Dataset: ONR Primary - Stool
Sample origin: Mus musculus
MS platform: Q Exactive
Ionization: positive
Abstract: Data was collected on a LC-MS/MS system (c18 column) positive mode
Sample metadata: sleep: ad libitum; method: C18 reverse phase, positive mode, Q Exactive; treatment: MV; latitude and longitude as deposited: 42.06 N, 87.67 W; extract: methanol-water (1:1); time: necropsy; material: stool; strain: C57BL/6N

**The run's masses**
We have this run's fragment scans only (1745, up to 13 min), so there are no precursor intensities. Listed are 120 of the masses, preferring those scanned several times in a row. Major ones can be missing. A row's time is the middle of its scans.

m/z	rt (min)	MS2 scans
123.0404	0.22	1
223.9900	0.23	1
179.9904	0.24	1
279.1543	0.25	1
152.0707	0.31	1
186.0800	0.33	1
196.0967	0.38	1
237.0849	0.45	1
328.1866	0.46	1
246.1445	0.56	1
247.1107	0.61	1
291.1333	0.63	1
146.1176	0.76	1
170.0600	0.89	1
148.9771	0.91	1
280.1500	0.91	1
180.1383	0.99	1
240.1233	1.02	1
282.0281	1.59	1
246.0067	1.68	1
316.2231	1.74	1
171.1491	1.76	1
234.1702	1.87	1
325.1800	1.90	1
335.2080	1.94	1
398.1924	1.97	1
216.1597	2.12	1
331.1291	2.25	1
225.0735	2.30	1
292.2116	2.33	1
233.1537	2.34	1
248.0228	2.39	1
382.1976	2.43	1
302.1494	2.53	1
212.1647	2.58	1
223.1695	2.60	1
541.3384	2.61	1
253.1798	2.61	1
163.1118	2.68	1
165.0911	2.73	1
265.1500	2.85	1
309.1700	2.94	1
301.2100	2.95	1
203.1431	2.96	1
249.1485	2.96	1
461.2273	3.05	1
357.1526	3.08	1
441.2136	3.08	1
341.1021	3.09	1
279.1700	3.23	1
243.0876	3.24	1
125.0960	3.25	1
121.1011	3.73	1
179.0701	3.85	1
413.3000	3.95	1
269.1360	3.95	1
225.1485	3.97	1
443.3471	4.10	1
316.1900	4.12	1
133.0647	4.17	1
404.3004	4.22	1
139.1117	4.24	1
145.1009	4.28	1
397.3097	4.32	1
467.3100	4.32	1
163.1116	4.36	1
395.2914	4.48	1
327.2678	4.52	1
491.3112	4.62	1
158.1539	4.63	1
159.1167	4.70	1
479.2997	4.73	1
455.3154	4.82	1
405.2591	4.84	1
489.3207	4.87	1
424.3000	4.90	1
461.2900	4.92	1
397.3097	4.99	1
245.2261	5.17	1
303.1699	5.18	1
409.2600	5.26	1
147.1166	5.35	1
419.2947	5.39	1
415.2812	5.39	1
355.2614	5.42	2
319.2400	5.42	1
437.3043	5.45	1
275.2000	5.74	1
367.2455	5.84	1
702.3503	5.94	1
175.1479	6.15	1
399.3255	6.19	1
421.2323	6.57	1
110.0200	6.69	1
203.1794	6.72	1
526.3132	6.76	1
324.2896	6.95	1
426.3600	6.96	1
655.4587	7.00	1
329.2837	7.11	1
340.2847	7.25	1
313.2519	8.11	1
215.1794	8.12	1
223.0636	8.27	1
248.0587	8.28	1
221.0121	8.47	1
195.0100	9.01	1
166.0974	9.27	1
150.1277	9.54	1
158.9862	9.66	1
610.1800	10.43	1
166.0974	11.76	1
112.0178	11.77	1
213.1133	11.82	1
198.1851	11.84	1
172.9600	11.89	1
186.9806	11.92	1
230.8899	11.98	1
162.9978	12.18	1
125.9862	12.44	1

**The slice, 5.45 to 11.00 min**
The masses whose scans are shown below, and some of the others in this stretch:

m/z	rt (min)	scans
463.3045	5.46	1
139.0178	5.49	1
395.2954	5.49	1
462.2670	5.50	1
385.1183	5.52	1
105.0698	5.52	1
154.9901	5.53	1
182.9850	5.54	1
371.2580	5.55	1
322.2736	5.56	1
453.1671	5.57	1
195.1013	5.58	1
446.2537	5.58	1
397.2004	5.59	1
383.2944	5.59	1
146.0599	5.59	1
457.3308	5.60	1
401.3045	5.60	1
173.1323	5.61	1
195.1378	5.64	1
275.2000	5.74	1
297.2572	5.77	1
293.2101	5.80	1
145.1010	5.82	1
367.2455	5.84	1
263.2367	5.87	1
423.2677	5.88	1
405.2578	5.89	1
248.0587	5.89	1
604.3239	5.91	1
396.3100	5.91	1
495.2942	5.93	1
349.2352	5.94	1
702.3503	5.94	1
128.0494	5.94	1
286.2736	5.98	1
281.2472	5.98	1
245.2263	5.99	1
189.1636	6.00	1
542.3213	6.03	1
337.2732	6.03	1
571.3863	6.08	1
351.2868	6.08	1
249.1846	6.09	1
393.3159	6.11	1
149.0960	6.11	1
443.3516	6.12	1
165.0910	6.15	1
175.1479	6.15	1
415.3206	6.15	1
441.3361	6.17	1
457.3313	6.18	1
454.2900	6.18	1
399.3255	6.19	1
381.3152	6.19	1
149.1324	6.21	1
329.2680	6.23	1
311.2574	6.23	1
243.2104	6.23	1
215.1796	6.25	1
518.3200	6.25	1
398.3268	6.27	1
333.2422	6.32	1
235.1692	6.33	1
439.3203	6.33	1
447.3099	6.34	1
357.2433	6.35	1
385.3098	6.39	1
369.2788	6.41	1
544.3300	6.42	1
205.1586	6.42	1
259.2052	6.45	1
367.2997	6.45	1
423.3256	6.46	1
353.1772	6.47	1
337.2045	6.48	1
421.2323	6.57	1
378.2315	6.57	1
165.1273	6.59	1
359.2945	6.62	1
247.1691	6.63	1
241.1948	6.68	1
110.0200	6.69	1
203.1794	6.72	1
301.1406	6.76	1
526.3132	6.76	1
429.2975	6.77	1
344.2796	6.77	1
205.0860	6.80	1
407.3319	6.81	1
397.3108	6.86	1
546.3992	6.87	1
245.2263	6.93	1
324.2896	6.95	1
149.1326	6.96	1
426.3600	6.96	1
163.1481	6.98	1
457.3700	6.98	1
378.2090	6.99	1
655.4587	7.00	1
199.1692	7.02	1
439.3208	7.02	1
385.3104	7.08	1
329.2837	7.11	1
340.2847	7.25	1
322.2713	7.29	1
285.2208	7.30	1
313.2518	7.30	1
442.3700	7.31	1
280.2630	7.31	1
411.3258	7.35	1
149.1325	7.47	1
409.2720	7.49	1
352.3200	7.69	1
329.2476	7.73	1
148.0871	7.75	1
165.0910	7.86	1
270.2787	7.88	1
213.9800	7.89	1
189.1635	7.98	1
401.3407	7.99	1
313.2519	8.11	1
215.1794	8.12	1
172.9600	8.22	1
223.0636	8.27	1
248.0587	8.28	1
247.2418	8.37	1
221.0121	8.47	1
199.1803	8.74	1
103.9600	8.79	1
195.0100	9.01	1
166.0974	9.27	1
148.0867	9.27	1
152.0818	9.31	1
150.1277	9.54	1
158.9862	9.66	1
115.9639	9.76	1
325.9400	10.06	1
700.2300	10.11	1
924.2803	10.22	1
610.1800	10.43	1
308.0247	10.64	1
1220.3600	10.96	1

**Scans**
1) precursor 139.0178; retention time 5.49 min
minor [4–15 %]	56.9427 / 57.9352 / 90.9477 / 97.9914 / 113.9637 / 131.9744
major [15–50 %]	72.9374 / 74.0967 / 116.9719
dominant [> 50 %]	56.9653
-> Likely inorganic or metal-containing ion.

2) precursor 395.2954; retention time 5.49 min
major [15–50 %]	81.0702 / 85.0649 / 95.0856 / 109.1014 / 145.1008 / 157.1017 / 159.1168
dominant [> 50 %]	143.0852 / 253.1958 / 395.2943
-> Composition C27H39O2+; not identified further. A better scan would help confirm this.
Annotated peaks: 81.0702: C6H9+ | 85.0649: C5H9O+ | 95.0856: C7H11+ | 109.1014: C8H13+ | 143.0852: C11H11+ | 145.1008: C11H13+ | 157.1017: C12H13+ | 159.1168: C12H15+ | 253.1958: C19H25+ (C8H14O2 lost) | 395.2943: C27H39O2+ precursor

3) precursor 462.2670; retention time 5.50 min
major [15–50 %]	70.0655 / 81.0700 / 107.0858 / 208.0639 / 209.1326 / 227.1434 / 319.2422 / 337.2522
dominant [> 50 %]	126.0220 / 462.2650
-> Ion formula probably C26H40NO4S+.
Annotated peaks: 70.0655: C4H8N+ | 81.0700: C6H9+ | 107.0858: C8H11+ | 126.0220: C2H8NO3S+ | 208.0639: C7H14NO4S+ | 209.1326: C16H17+ | 227.1434: C16H19O+ | 319.2422: C24H31+ | 337.2522: C24H33O+ (C2H7NO3S lost) | 462.2650: C26H40NO4S+ precursor

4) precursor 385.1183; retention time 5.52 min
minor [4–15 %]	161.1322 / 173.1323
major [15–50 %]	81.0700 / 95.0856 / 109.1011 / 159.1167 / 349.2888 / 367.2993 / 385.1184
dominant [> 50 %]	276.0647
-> Composition C23H17N2O4+; not identified further. A better scan would help confirm this.

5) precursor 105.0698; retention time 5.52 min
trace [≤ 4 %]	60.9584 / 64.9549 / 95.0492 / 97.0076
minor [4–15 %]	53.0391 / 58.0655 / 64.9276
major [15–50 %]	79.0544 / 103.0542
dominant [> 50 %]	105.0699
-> Composition C8H9+; not identified further.

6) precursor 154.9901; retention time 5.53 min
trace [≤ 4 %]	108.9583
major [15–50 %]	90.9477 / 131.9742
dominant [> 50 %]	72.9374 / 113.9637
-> Likely inorganic or metal-containing ion.

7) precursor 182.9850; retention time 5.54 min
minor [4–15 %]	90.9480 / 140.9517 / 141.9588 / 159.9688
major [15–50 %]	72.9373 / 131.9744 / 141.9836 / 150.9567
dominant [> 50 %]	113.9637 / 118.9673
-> Likely inorganic or metal-containing ion.

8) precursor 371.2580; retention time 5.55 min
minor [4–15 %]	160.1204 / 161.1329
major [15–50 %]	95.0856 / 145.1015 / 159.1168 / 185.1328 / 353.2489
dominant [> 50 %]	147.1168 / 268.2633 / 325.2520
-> Composition C24H35O3+; not identified further. Class: Steroids and steroid derivatives.
Annotated peaks: 95.0856: C7H11+ | 145.1015: C11H13+ | 147.1168: C11H15+ | 159.1168: C12H15+ | 161.1329: C12H17+ | 185.1328: C14H17+ (C10H18O3 lost) | 325.2520: C23H33O+ (CH2O2 lost) | 353.2489: C24H33O2+ (H2O lost)
Ranked candidates for C24H36O4 [M+H-H2O]+: 0.42 3,12-Diketocholanic acid, CC(CCC(=O)O)C1CCC2C3CCC4CC(=O)CCC4(C)C3CC(=O)C12C | 0.58 other

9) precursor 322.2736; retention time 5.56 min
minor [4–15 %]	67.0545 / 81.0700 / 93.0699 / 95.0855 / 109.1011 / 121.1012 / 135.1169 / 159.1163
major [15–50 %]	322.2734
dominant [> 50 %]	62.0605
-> Tentatively the lipid NAE 18:3 (C20H35NO2, [M+H]+).
Annotated peaks: 62.0605: C2H8NO+ | 67.0545: C5H7+ | 81.0700: C6H9+ | 93.0699: C7H9+ | 95.0855: C7H11+ | 109.1011: C8H13+ | 121.1012: C9H13+ | 135.1169: C10H15+ (C10H21NO2 lost) | 159.1163: C12H15+ | 322.2734: C20H36NO2+ precursor

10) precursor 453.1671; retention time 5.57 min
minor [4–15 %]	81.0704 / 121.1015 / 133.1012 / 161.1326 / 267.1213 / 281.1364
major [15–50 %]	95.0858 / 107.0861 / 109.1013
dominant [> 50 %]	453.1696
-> Ion formula probably C24H30KO6+. A better scan would help confirm this.
Annotated peaks: 81.0704: C6H9+ | 95.0858: C7H11+ | 107.0861: C8H11+ | 109.1013: C8H13+ | 121.1015: C9H13+ | 133.1012: C10H13+ | 161.1326: C12H17+ | 453.1696: C24H30KO6+ precursor

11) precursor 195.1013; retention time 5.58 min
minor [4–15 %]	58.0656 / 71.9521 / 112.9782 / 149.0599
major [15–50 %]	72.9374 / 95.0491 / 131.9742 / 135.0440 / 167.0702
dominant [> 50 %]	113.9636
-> Ion C11H15O3+, likely [M+H]+ of C11H14O3; structure open. Some main peaks are unassigned, so the spectrum may be mixed.

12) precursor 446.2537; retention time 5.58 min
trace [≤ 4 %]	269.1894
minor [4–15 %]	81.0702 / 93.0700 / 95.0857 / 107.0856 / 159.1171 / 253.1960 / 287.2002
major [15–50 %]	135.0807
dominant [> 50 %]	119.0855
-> Ion C25H36NO6+, likely [M+NH4]+ of C25H32O6; structure open.
Annotated peaks: 81.0702: C6H9+ | 93.0700: C7H9+ | 95.0857: C7H11+ | 107.0856: C8H11+ | 119.0855: C9H11+ | 135.0807: C9H11O+ | 159.1171: C12H15+ | 253.1960: C19H25+ (C6H11NO6 lost) | 287.2002: C19H27O2+ (C6H9NO4 lost)
Ranked candidates for C25H32O6 [M+NH4]+: 0.13 Cc1ccc(C2OC(C(O)CO)C3OC(c4ccc(C)c(C)c4)OC(C)C3O2)cc1C | 0.09 Cc1ccc(C2OC3COC(c4ccc(C(C)C)cc4)OC3C(C(O)CO)O2)cc1C | 0.05 Cc1ccc(C2OCC3OC(c4ccc(C(C)C)cc4)OC(C(O)CO)C3O2)cc1C | 0.73 other

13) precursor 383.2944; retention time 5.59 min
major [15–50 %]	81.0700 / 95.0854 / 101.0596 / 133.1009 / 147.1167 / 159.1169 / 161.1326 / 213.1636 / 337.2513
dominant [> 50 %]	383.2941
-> Ion C26H39O2+, likely [M+H-2H2O]+ of C26H42O4; structure open. Class: Steroids and steroid derivatives.
Annotated peaks: 81.0700: C6H9+ | 95.0854: C7H11+ | 101.0596: C5H9O2+ | 133.1009: C10H13+ | 147.1167: C11H15+ | 159.1169: C12H15+ | 161.1326: C12H17+ | 213.1636: C16H21+ (C10H18O2 lost) | 337.2513: C24H33O+ (C2H6O lost) | 383.2941: C26H39O2+ precursor
Ranked candidates for C26H42O4 [M+H-2H2O]+: 0.15 CCOC(=O)CCC(C)C1CCC2C3C(O)CC4=CC(O)CCC4(C)C3CCC12C (in silico) | 0.85 other

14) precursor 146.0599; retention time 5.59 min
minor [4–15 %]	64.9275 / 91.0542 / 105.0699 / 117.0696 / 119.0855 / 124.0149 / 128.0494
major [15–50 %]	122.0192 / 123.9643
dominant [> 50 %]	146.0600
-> Composition C9H8NO+; not identified further.

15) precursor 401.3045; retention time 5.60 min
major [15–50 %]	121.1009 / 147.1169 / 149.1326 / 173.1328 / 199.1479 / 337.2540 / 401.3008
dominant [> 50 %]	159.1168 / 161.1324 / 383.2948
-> Elutes with scan 13, and the two masses fit one molecule, C26H42O4, as [M+H-2H2O]+ there and [M+H-H2O]+ here. Without that clue: [M+H-2H2O]+ of C26H44O5; best candidate, uncertain: CCOC(=O)CCC(C)C1CCC2C3C(O)C(O)C4CC(O)CCC4(C)C3CCC12C. Class: Steroids and steroid derivatives.
Annotated peaks: 121.1009: C9H13+ | 147.1169: C11H15+ | 149.1326: C11H17+ | 159.1168: C12H15+ | 161.1324: C12H17+ | 173.1328: C13H17+ | 199.1479: C15H19+ | 337.2540: C24H33O+ | 383.2948: C26H39O2+ (H2O lost) | 401.3008: C26H41O3+ precursor
Ranked candidates: 0.56 CCOC(=O)CCC(C)C1CCC2C3C(O)C(O)C4CC(O)CCC4(C)C3CCC12C as [M+H-2H2O]+ | 0.04 CCOC(=O)CCC(C)C1CCC2C3C=CC4=CC(O)CCC4(C)C3CCC12C as [M+H]+ | 0.40 other

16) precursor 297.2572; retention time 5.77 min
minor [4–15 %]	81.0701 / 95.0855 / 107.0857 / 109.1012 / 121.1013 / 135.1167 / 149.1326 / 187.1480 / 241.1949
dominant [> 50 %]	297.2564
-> Composition C22H33+; not identified further.
Annotated peaks: 81.0701: C6H9+ | 95.0855: C7H11+ | 107.0857: C8H11+ (C14H22 lost) | 109.1012: C8H13+ (C14H20 lost) | 121.1013: C9H13+ (C13H20 lost) | 135.1167: C10H15+ (C12H18 lost) | 149.1326: C11H17+ (C11H16 lost) | 187.1480: C14H19+ (C8H14 lost) | 241.1949: C18H25+ (C4H8 lost) | 297.2564: C22H33+ precursor

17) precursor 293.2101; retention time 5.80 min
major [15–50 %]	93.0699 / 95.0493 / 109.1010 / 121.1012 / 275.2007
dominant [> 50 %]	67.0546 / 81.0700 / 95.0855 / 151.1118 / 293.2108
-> Composition C18H29O3+; not identified further. Class: Fatty Acyls.
Annotated peaks: 67.0546: C5H7+ | 81.0700: C6H9+ | 93.0699: C7H9+ | 95.0493: C6H7O+ (C12H22O2 lost) | 95.0855: C7H11+ (C11H18O3 lost) | 109.1010: C8H13+ (C10H16O3 lost) | 121.1012: C9H13+ (C9H16O3 lost) | 151.1118: C10H15O+ (C8H14O2 lost) | 275.2007: C18H27O2+ (H2O lost) | 293.2108: C18H29O3+ precursor

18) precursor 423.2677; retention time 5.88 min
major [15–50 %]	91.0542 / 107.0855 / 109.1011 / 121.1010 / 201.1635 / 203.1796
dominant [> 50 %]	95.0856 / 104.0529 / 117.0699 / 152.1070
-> Small ions: 152.1070 C9H14NO+, 121.1010 C9H13+, 117.0699 C9H9+, 109.1011 C8H13+, 107.0855 C8H11+, 95.0856 C7H11+, 91.0542 C7H7+. Commonly read as 91.0542 (benzyl or tropylium), though other structures fit. Ranked ion formulas (unconfirmed): C23H39N2O3S+, score 0.48.

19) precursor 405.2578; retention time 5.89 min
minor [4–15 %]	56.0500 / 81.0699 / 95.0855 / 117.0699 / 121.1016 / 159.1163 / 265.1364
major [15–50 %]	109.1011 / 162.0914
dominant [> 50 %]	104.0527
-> Small ions: 159.1163 C12H15+, 121.1016 C9H13+, 117.0699 C9H9+, 109.1011 C8H13+, 95.0855 C7H11+, 81.0699 C6H9+, 56.0500 C3H6N+. Ranked ion formulas (unconfirmed): C23H37N2O2S+, score 0.09.

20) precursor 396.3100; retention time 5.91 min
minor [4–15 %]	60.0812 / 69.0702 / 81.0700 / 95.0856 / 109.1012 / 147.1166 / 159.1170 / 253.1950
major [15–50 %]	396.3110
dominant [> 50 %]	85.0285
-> Composition C23H42NO4+; not identified further. Class: Fatty Acyls.
Annotated peaks: 60.0812: C3H10N+ | 69.0702: C5H9+ | 81.0700: C6H9+ | 85.0285: C4H5O2+ | 95.0856: C7H11+ | 109.1012: C8H13+ | 147.1166: C11H15+ | 159.1170: C12H15+ | 396.3110: C23H42NO4+ precursor

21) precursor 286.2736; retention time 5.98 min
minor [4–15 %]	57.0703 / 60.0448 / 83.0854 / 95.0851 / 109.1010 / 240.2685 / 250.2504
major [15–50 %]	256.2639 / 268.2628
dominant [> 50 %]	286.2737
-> Composition C17H36NO2+; not identified further.
Annotated peaks: 57.0703: C4H9+ | 60.0448: C2H6NO+ | 83.0854: C6H11+ | 95.0851: C7H11+ | 109.1010: C8H13+ | 240.2685: C16H34N+ (CH2O2 lost) | 256.2639: C16H34NO+ (CH2O lost) | 268.2628: C17H34NO+ (H2O lost) | 286.2737: C17H36NO2+ precursor

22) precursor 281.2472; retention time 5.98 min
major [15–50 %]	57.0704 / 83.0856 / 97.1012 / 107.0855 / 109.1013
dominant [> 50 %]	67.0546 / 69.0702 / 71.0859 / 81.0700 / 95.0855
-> Composition C18H33O2+; not identified further.
Annotated peaks: 57.0704: C4H9+ | 67.0546: C5H7+ | 69.0702: C5H9+ | 71.0859: C5H11+ | 81.0700: C6H9+ | 83.0856: C6H11+ (C12H22O2 lost) | 95.0855: C7H11+ (C11H22O2 lost) | 97.1012: C7H13+ (C11H20O2 lost) | 107.0855: C8H11+ (C10H22O2 lost) | 109.1013: C8H13+ (C10H20O2 lost)

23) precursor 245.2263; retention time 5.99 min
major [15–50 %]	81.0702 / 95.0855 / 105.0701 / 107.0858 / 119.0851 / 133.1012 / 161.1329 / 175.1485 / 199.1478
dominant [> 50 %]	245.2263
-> Composition C18H29+; not identified further.
Annotated peaks: 81.0702: C6H9+ (C12H20 lost) | 95.0855: C7H11+ (C11H18 lost) | 105.0701: C8H9+ (C10H20 lost) | 107.0858: C8H11+ (C10H18 lost) | 119.0851: C9H11+ (C9H18 lost) | 133.1012: C10H13+ (C8H16 lost) | 161.1329: C12H17+ (C6H12 lost) | 175.1485: C13H19+ (C5H10 lost) | 245.2263: C18H29+ precursor

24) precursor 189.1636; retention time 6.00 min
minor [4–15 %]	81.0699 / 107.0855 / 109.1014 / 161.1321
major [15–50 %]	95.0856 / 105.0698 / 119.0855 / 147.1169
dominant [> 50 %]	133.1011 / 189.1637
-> Composition C14H21+; not identified further.
Annotated peaks: 81.0699: C6H9+ (C8H12 lost) | 95.0856: C7H11+ (C7H10 lost) | 105.0698: C8H9+ (C6H12 lost) | 107.0855: C8H11+ (C6H10 lost) | 109.1014: C8H13+ (C6H8 lost) | 119.0855: C9H11+ (C5H10 lost) | 133.1011: C10H13+ (C4H8 lost) | 147.1169: C11H15+ (C3H6 lost) | 161.1321: C12H17+ (C2H4 lost) | 189.1637: C14H21+ precursor

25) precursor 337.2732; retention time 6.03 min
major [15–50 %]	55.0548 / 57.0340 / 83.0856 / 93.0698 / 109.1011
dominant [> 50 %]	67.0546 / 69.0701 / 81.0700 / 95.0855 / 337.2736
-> Composition C21H37O3+; not identified further.
Annotated peaks: 55.0548: C4H7+ | 57.0340: C3H5O+ | 67.0546: C5H7+ | 69.0701: C5H9+ | 81.0700: C6H9+ | 83.0856: C6H11+ | 93.0698: C7H9+ | 95.0855: C7H11+ | 109.1011: C8H13+ | 337.2736: C21H37O3+ precursor

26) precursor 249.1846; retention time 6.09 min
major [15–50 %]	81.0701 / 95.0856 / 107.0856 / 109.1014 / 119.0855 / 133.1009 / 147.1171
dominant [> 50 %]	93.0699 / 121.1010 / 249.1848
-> Composition C16H25O2+; not identified further.
Annotated peaks: 81.0701: C6H9+ (C10H16O2 lost) | 93.0699: C7H9+ (C9H16O2 lost) | 95.0856: C7H11+ (C9H14O2 lost) | 107.0856: C8H11+ (C8H14O2 lost) | 109.1014: C8H13+ (C8H12O2 lost) | 119.0855: C9H11+ (C7H14O2 lost) | 121.1010: C9H13+ (C7H12O2 lost) | 133.1009: C10H13+ (C6H12O2 lost) | 147.1171: C11H15+ (C5H10O2 lost) | 249.1848: C16H25O2+ precursor

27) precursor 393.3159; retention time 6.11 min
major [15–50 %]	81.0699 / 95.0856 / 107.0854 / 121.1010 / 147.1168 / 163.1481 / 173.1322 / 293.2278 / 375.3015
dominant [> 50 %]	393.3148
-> Composition C28H41O+; not identified further.
Annotated peaks: 81.0699: C6H9+ | 95.0856: C7H11+ | 107.0854: C8H11+ | 121.1010: C9H13+ | 147.1168: C11H15+ | 163.1481: C12H19+ | 173.1322: C13H17+ | 393.3148: C28H41O+ precursor

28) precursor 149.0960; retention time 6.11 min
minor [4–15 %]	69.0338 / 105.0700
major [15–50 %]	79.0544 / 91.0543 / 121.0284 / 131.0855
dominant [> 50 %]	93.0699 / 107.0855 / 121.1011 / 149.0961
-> Composition C10H13O+; not identified further.
Annotated peaks: 69.0338: C4H5O+ (C6H8 lost) | 79.0544: C6H7+ (C4H6O lost) | 91.0543: C7H7+ (C3H6O lost) | 93.0699: C7H9+ (C3H4O lost) | 105.0700: C8H9+ (C2H4O lost) | 107.0855: C8H11+ (C2H2O lost) | 121.1011: C9H13+ (CO lost) | 131.0855: C10H11+ (H2O lost) | 149.0961: C10H13O+ precursor

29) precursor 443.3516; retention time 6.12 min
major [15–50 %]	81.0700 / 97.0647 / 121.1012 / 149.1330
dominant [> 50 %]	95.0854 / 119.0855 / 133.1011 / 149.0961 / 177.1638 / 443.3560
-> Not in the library, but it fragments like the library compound (C=C(C)C1CCC2(C(=O)O)CCC3(C)C(CCC4C5(C)CCC(=O)C(C)(C)C5C(O)CC43C)C12) offset by -27.9949 = -CO. Ion C29H47O3+, neutral C29H46O3. Treat the relationship as a lead only.
Annotated peaks: 81.0700: C6H9+ | 95.0854: C7H11+ | 119.0855: C9H11+ | 121.1012: C9H13+ | 133.1011: C10H13+ | 149.1330: C11H17+ | 177.1638: C13H21+ | 443.3560: C29H47O3+ precursor

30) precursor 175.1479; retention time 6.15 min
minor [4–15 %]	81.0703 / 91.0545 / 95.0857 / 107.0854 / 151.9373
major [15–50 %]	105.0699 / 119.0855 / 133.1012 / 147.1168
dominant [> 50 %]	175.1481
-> Composition C13H19+; not identified further.
Annotated peaks: 81.0703: C6H9+ (C7H10 lost) | 91.0545: C7H7+ (C6H12 lost) | 95.0857: C7H11+ (C6H8 lost) | 105.0699: C8H9+ (C5H10 lost) | 107.0854: C8H11+ (C5H8 lost) | 119.0855: C9H11+ (C4H8 lost) | 133.1012: C10H13+ (C3H6 lost) | 147.1168: C11H15+ (C2H4 lost) | 175.1481: C13H19+ precursor
Ranked candidates for C13H20O [M+H-H2O]+: 0.12 2,5,5-trimethyl-1,3,6,7-tetrahydronaphthalen-2-ol, CC1(O)CC=C2C(=CCCC2(C)C)C1 | 0.03 CC1=CC2=CC(O)CC(C)(C)C2CC1 (in silico) | 0.85 other

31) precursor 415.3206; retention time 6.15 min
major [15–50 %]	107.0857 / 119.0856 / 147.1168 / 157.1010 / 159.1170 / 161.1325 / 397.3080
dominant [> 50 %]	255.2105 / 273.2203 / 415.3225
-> Level 3: related to the [M+H]+ ion of Tigogenin, CC1CCC2(OC1)OC1CC3C4CCC5CC(O)CCC5(C)C4CCC3(C)C1C2C, with -H2 (-2.0157 Da). That gives C27H42O3 ([M+H]+). The formula is firmer than the structure.
Annotated peaks: 107.0857: C8H11+ | 119.0856: C9H11+ | 147.1168: C11H15+ | 157.1010: C12H13+ | 159.1170: C12H15+ | 161.1325: C12H17+ | 255.2105: C19H27+ (C8H16O3 lost) | 273.2203: C19H29O+ (C8H14O2 lost) | 415.3225: C27H43O3+ precursor

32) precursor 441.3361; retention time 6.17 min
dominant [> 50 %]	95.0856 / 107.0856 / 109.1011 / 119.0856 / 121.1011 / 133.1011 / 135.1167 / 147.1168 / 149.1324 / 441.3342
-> Composition C29H45O3+; not identified further.
Annotated peaks: 95.0856: C7H11+ | 107.0856: C8H11+ | 109.1011: C8H13+ | 119.0856: C9H11+ | 121.1011: C9H13+ | 133.1011: C10H13+ | 135.1167: C10H15+ | 147.1168: C11H15+ | 149.1324: C11H17+ | 441.3342: C29H45O3+ precursor

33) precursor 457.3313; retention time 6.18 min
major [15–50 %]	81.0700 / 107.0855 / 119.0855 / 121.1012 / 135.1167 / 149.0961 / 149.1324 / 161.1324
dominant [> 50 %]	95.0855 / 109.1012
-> Composition C29H45O4+; not identified further.
Annotated peaks: 81.0700: C6H9+ | 95.0855: C7H11+ | 107.0855: C8H11+ | 109.1012: C8H13+ | 119.0855: C9H11+ | 121.1012: C9H13+ | 135.1167: C10H15+ | 149.0961: C10H13O+ | 149.1324: C11H17+ | 161.1324: C12H17+

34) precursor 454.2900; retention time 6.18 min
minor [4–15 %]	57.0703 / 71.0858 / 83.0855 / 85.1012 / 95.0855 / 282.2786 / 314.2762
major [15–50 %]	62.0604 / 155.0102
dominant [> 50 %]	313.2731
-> [M+H]+ of LPE 16:0, C21H44NO7P (rule-based lipid annotation).
Annotated peaks: 57.0703: C4H9+ | 62.0604: C2H8NO+ | 71.0858: C5H11+ | 83.0855: C6H11+ | 85.1012: C6H13+ | 95.0855: C7H11+ | 155.0102: C3H8O5P+ | 282.2786: C18H36NO+ (C3H9O6P lost) | 313.2731: C19H37O3+ (C2H8NO4P lost)

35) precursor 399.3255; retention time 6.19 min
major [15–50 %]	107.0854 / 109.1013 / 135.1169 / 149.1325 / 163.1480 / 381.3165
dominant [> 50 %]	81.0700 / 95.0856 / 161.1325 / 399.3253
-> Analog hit: 24(S)-hydroxycholesterol | CC(C)C(O)CCC(C)C1CCC2C3CC=C4CC(O)CCC4(C)C3CCC12C | [M+H-H2O]+ | delta +13.9793 | +O -H2. That gives C27H43O2+. Likely change: CH2 oxidized to a carbonyl. The scaffold is a hypothesis.
Annotated peaks: 81.0700: C6H9+ | 95.0856: C7H11+ | 107.0854: C8H11+ | 109.1013: C8H13+ | 135.1169: C10H15+ | 149.1325: C11H17+ | 161.1325: C12H17+ | 163.1480: C12H19+ | 381.3165: C27H41O+ (H2O lost) | 399.3253: C27H43O2+ precursor

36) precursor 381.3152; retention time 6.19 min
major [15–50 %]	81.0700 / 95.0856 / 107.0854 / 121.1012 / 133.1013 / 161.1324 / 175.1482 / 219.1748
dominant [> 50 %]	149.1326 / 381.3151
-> Composition C27H41O+; not identified further.
Annotated peaks: 81.0700: C6H9+ | 95.0856: C7H11+ | 107.0854: C8H11+ | 121.1012: C9H13+ | 133.1013: C10H13+ | 149.1326: C11H17+ | 161.1324: C12H17+ | 175.1482: C13H19+ | 219.1748: C15H23O+ (C12H18 lost) | 381.3151: C27H41O+ precursor

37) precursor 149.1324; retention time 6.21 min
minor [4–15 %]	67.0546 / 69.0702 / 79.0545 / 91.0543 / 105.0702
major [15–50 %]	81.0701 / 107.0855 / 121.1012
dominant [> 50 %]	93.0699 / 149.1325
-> Composition C11H17+; not identified further.
Annotated peaks: 67.0546: C5H7+ (C6H10 lost) | 69.0702: C5H9+ (C6H8 lost) | 79.0545: C6H7+ (C5H10 lost) | 81.0701: C6H9+ (C5H8 lost) | 91.0543: C7H7+ (C4H10 lost) | 93.0699: C7H9+ (C4H8 lost) | 105.0702: C8H9+ (C3H8 lost) | 107.0855: C8H11+ (C3H6 lost) | 121.1012: C9H13+ (C2H4 lost) | 149.1325: C11H17+ precursor

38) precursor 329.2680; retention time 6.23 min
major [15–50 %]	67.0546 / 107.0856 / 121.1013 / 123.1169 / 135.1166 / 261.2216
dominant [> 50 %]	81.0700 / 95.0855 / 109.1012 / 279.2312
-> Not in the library, but it fragments like 8-hydroxy-8-(3-octyloxiran-2-yl)octanoic acid (CCCCCCCCC1OC1C(O)CCCCCCC(=O)O) offset by +14.0157 = +CH2. That gives C19H36O4 ([M+H]+). Suggests one more CH2 (methylated form or homolog). The link is tentative.
Annotated peaks: 81.0700: C6H9+ | 95.0855: C7H11+ | 107.0856: C8H11+ | 109.1012: C8H13+ | 121.1013: C9H13+ | 123.1169: C9H15+ | 135.1166: C10H15+ | 261.2216: C18H29O+ | 279.2312: C18H31O2+

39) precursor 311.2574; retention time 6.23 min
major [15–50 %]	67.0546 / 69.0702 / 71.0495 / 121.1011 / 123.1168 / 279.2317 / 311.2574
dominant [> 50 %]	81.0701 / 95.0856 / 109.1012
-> Comes out with scan 38, and together they fit one molecule, C19H36O4, as [M+H]+ there and [M+H-H2O]+ here. The ion is then C19H35O3+.
Annotated peaks: 67.0546: C5H7+ | 69.0702: C5H9+ | 71.0495: C4H7O+ | 81.0701: C6H9+ | 95.0856: C7H11+ | 109.1012: C8H13+ | 121.1011: C9H13+ (C10H22O3 lost) | 123.1168: C9H15+ (C10H20O3 lost) | 279.2317: C18H31O2+ (CH4O lost) | 311.2574: C19H35O3+ precursor

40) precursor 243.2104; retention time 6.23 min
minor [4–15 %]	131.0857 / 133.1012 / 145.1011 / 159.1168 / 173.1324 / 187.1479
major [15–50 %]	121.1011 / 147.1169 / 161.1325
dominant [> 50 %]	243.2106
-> Composition C18H27+; not identified further.
Annotated peaks: 121.1011: C9H13+ (C9H14 lost) | 131.0857: C10H11+ (C8H16 lost) | 133.1012: C10H13+ (C8H14 lost) | 145.1011: C11H13+ (C7H14 lost) | 147.1169: C11H15+ (C7H12 lost) | 159.1168: C12H15+ (C6H12 lost) | 161.1325: C12H17+ (C6H10 lost) | 173.1324: C13H17+ (C5H10 lost) | 187.1479: C14H19+ (C4H8 lost) | 243.2106: C18H27+ precursor

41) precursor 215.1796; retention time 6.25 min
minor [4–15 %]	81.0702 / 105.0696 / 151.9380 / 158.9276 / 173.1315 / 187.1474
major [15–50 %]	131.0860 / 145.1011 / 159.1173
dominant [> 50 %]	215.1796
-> Composition C16H23+; not identified further.
Annotated peaks: 81.0702: C6H9+ (C10H14 lost) | 105.0696: C8H9+ (C8H14 lost) | 131.0860: C10H11+ (C6H12 lost) | 145.1011: C11H13+ (C5H10 lost) | 159.1173: C12H15+ (C4H8 lost) | 173.1315: C13H17+ (C3H6 lost) | 187.1474: C14H19+ (C2H4 lost) | 215.1796: C16H23+ precursor

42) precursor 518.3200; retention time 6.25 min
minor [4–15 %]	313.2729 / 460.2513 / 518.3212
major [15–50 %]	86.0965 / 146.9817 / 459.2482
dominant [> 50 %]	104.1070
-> [M+Na]+ of LPC 16:0, C24H50NO7P; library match, given at the level the spectrum supports. Compound class: lysophosphatidylcholine.
Annotated peaks: 86.0965: C5H12N+ | 104.1070: C5H14NO+ | 146.9817: C2H5NaO4P+ | 313.2729: C19H37O3+ | 459.2482: C21H41NaO7P+ (C3H9N lost) | 518.3212: C24H50NNaO7P+ precursor

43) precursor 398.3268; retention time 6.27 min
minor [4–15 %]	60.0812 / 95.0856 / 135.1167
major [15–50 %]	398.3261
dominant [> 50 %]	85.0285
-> Level 3: CAR 16:1 | C23H43NO4 | [M+H]+.
Annotated peaks: 60.0812: C3H10N+ | 85.0285: C4H5O2+ | 95.0856: C7H11+ | 135.1167: C10H15+ | 398.3261: C23H44NO4+ precursor

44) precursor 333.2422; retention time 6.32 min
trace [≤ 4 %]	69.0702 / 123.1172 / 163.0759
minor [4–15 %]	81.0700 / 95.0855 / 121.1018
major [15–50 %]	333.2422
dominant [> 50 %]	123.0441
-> Composition C21H33O3+; not identified further.
Annotated peaks: 81.0700: C6H9+ | 95.0855: C7H11+ | 121.1018: C9H13+ | 123.0441: C7H7O2+ | 333.2422: C21H33O3+ precursor

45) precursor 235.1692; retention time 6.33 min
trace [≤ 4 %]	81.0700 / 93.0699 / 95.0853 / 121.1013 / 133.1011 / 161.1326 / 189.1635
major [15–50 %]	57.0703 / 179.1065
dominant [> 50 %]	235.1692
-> Composition C15H23O2+; not identified further.
Annotated peaks: 57.0703: C4H9+ (C11H14O2 lost) | 81.0700: C6H9+ (C9H14O2 lost) | 93.0699: C7H9+ (C8H14O2 lost) | 95.0853: C7H11+ (C8H12O2 lost) | 121.1013: C9H13+ (C6H10O2 lost) | 133.1011: C10H13+ (C5H10O2 lost) | 161.1326: C12H17+ (C3H6O2 lost) | 179.1065: C11H15O2+ (C4H8 lost) | 189.1635: C14H21+ (CH2O2 lost) | 235.1692: C15H23O2+ precursor

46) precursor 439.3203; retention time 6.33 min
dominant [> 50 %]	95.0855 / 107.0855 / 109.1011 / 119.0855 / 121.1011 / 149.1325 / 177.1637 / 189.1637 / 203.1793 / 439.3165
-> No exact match. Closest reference: a known compound, CC(=CCCC(C)C1CCC2(C)C3=CCC4C(C)(C)C(=O)CCC4(C)C3CCC12C)C(=O)O ([M+H]+ 455.3520), shifted by -16.0313 (-CH4). Ion C29H43O3+, neutral C29H42O3. Treat the relationship as a lead only.
Annotated peaks: 95.0855: C7H11+ | 107.0855: C8H11+ | 109.1011: C8H13+ | 119.0855: C9H11+ | 121.1011: C9H13+ | 149.1325: C11H17+ | 189.1637: C14H21+ | 203.1793: C15H23+ | 439.3165: C29H43O3+ precursor

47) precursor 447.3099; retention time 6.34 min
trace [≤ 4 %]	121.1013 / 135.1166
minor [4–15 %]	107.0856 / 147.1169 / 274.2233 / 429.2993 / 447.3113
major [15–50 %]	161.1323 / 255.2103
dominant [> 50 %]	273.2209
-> Composition C27H43O5+; not identified further.
Annotated peaks: 107.0856: C8H11+ | 147.1169: C11H15+ | 161.1323: C12H17+ | 255.2103: C19H27+ (C8H16O5 lost) | 273.2209: C19H29O+ (C8H14O4 lost) | 429.2993: C27H41O4+ (H2O lost) | 447.3113: C27H43O5+ precursor

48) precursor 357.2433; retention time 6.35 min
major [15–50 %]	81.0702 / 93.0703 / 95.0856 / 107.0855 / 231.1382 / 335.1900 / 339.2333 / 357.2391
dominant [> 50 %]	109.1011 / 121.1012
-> Composition C23H33O3+; not identified further.
Annotated peaks: 81.0702: C6H9+ | 93.0703: C7H9+ | 95.0856: C7H11+ | 107.0855: C8H11+ | 109.1011: C8H13+ | 121.1012: C9H13+ | 231.1382: C15H19O2+ (C8H14O lost) | 339.2333: C23H31O2+ (H2O lost) | 357.2391: C23H33O3+ precursor

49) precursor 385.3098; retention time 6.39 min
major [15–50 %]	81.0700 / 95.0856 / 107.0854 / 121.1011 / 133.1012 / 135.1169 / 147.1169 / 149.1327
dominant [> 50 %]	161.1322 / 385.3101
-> Composition C26H41O2+; not identified further. Class: Steroids and steroid derivatives.
Annotated peaks: 81.0700: C6H9+ | 95.0856: C7H11+ | 107.0854: C8H11+ | 121.1011: C9H13+ | 133.1012: C10H13+ | 135.1169: C10H15+ | 147.1169: C11H15+ | 149.1327: C11H17+ | 161.1322: C12H17+ | 385.3101: C26H41O2+ precursor

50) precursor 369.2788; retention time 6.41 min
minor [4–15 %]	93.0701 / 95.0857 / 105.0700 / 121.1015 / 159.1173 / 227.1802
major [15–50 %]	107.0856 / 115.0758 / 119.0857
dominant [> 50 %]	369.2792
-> Ion C25H37O2+, likely [M+H-2H2O]+ of C25H40O4; structure open. Class: Steroids and steroid derivatives.
Annotated peaks: 93.0701: C7H9+ | 95.0857: C7H11+ | 105.0700: C8H9+ | 107.0856: C8H11+ | 115.0758: C6H11O2+ | 119.0857: C9H11+ | 121.1015: C9H13+ | 159.1173: C12H15+ | 227.1802: C17H23+ (C8H14O2 lost) | 369.2792: C25H37O2+ precursor

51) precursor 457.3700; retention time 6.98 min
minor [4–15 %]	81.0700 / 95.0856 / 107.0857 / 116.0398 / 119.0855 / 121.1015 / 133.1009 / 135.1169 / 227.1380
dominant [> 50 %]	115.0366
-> Small ions: 135.1169 C10H15+, 133.1009 C10H13+, 121.1015 C9H13+, 119.0855 C9H11+, 107.0857 C8H11+, 95.0856 C7H11+, 81.0700 C6H9+.

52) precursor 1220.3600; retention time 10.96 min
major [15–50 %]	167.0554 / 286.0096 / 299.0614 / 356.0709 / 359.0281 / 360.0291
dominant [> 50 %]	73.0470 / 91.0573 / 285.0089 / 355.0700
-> Likely siloxane background ion.

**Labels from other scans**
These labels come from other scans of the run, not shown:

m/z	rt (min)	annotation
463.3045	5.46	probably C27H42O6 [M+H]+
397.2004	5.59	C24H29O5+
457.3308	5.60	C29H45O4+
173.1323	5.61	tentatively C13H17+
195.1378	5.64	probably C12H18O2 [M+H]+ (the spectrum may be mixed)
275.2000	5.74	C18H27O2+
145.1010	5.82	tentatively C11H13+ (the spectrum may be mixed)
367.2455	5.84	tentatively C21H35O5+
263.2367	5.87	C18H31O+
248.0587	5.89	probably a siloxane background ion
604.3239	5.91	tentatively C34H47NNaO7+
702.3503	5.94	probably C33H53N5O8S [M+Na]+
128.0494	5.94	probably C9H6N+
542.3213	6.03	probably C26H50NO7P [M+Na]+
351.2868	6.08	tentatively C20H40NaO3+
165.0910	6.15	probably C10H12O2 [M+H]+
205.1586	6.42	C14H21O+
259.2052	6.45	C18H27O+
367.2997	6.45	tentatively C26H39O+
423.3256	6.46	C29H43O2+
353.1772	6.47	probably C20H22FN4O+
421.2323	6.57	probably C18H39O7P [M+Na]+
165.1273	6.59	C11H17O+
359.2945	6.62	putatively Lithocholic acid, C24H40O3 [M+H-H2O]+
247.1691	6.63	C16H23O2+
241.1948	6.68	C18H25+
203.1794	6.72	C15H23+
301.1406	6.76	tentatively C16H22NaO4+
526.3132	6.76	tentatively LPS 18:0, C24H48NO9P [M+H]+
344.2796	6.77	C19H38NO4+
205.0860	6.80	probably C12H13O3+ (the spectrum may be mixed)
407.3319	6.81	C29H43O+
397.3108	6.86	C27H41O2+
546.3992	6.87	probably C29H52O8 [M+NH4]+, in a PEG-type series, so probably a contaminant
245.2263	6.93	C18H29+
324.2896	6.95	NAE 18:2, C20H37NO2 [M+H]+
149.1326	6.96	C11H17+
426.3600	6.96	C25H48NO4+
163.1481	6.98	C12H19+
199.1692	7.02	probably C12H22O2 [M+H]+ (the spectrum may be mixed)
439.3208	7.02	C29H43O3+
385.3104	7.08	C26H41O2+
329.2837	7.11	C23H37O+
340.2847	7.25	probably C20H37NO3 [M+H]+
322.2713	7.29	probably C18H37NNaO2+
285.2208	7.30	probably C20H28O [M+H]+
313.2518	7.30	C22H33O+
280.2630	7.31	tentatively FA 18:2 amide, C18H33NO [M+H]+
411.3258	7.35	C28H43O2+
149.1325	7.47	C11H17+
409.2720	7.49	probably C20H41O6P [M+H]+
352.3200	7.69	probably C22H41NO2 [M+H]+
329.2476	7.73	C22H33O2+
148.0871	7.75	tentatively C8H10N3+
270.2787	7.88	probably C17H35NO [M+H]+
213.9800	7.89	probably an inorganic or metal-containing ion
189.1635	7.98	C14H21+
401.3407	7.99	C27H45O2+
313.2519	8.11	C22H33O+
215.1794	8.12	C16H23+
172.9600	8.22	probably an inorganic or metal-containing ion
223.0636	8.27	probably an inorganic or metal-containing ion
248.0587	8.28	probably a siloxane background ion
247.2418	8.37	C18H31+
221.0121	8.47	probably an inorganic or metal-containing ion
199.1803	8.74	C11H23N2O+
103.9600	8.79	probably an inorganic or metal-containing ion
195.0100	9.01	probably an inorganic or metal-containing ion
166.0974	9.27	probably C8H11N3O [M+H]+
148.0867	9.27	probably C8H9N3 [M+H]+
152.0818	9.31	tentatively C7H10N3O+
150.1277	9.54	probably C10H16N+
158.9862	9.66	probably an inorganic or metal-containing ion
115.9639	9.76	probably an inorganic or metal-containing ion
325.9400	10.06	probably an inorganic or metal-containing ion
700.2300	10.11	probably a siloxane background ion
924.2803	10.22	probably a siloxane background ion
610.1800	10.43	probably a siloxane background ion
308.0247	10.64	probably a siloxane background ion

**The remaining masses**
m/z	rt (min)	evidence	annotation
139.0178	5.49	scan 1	probably an inorganic or metal-containing ion
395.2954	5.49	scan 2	probably C27H39O2+
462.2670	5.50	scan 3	tentatively C26H40NO4S+
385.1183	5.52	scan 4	probably C23H17N2O4+
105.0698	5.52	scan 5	probably C8H9+
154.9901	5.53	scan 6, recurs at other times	probably an inorganic or metal-containing ion (perhaps background, or a peak's tail)
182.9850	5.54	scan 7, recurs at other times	probably an inorganic or metal-containing ion (perhaps background, or a peak's tail)
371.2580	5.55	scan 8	C24H35O3+
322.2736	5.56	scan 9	tentatively NAE 18:3, C20H35NO2 [M+H]+
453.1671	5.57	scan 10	tentatively C24H30KO6+
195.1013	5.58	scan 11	probably C11H14O3 [M+H]+ (the spectrum may be mixed)
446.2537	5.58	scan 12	probably C25H32O6 [M+NH4]+
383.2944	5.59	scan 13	probably C26H42O4 [M+H-2H2O]+
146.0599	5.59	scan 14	probably C9H8NO+
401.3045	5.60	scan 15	tentatively CCOC(=O)CCC(C)C1CCC2C3C(O)C(O)C4CC(O)CCC4(C)C3CCC12C, C26H44O5 [M+H-2H2O]+
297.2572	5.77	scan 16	C22H33+
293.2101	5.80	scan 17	C18H29O3+
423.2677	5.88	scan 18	unassigned
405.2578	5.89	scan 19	unassigned
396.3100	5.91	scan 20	C23H42NO4+
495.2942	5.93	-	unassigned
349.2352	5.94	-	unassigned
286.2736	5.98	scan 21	C17H36NO2+
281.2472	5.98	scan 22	C18H33O2+
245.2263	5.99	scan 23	C18H29+
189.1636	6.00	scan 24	C14H21+
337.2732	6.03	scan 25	C21H37O3+
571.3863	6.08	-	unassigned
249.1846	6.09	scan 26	C16H25O2+
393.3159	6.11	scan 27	C28H41O+
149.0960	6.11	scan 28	C10H13O+
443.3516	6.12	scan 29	C29H47O3+
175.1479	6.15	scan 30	C13H19+
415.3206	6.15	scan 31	probably C27H42O3 [M+H]+
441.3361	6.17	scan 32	C29H45O3+
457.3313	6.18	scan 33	C29H45O4+
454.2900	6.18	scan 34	LPE 16:0, C21H44NO7P [M+H]+
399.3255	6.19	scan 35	C27H43O2+
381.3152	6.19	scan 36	C27H41O+
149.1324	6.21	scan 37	C11H17+
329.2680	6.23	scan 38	probably C19H36O4 [M+H]+
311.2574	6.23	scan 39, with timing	probably [M+H-H2O]+ of the molecule that gives 329.2680 (C19H36O4)
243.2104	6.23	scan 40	C18H27+
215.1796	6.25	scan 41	C16H23+
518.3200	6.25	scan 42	putatively LPC 16:0, C24H50NO7P [M+Na]+
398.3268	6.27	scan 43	CAR 16:1, C23H43NO4 [M+H]+
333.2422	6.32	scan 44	C21H33O3+
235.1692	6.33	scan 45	C15H23O2+
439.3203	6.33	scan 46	probably C29H42O3 [M+H]+
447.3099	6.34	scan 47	C27H43O5+
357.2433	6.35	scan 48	C23H33O3+
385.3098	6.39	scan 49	C26H41O2+
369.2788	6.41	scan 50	probably C25H40O4 [M+H-2H2O]+
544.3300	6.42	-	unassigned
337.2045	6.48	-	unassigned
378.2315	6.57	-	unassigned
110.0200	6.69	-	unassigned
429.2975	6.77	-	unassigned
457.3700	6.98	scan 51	unassigned
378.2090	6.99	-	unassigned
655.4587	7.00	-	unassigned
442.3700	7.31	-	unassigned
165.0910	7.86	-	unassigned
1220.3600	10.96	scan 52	probably a siloxane background ion

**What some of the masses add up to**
- At 6.23 min, 2 masses probably come from one molecule, C19H36O4: 329.2680 [M+H]+ and 311.2574 [M+H-H2O]+.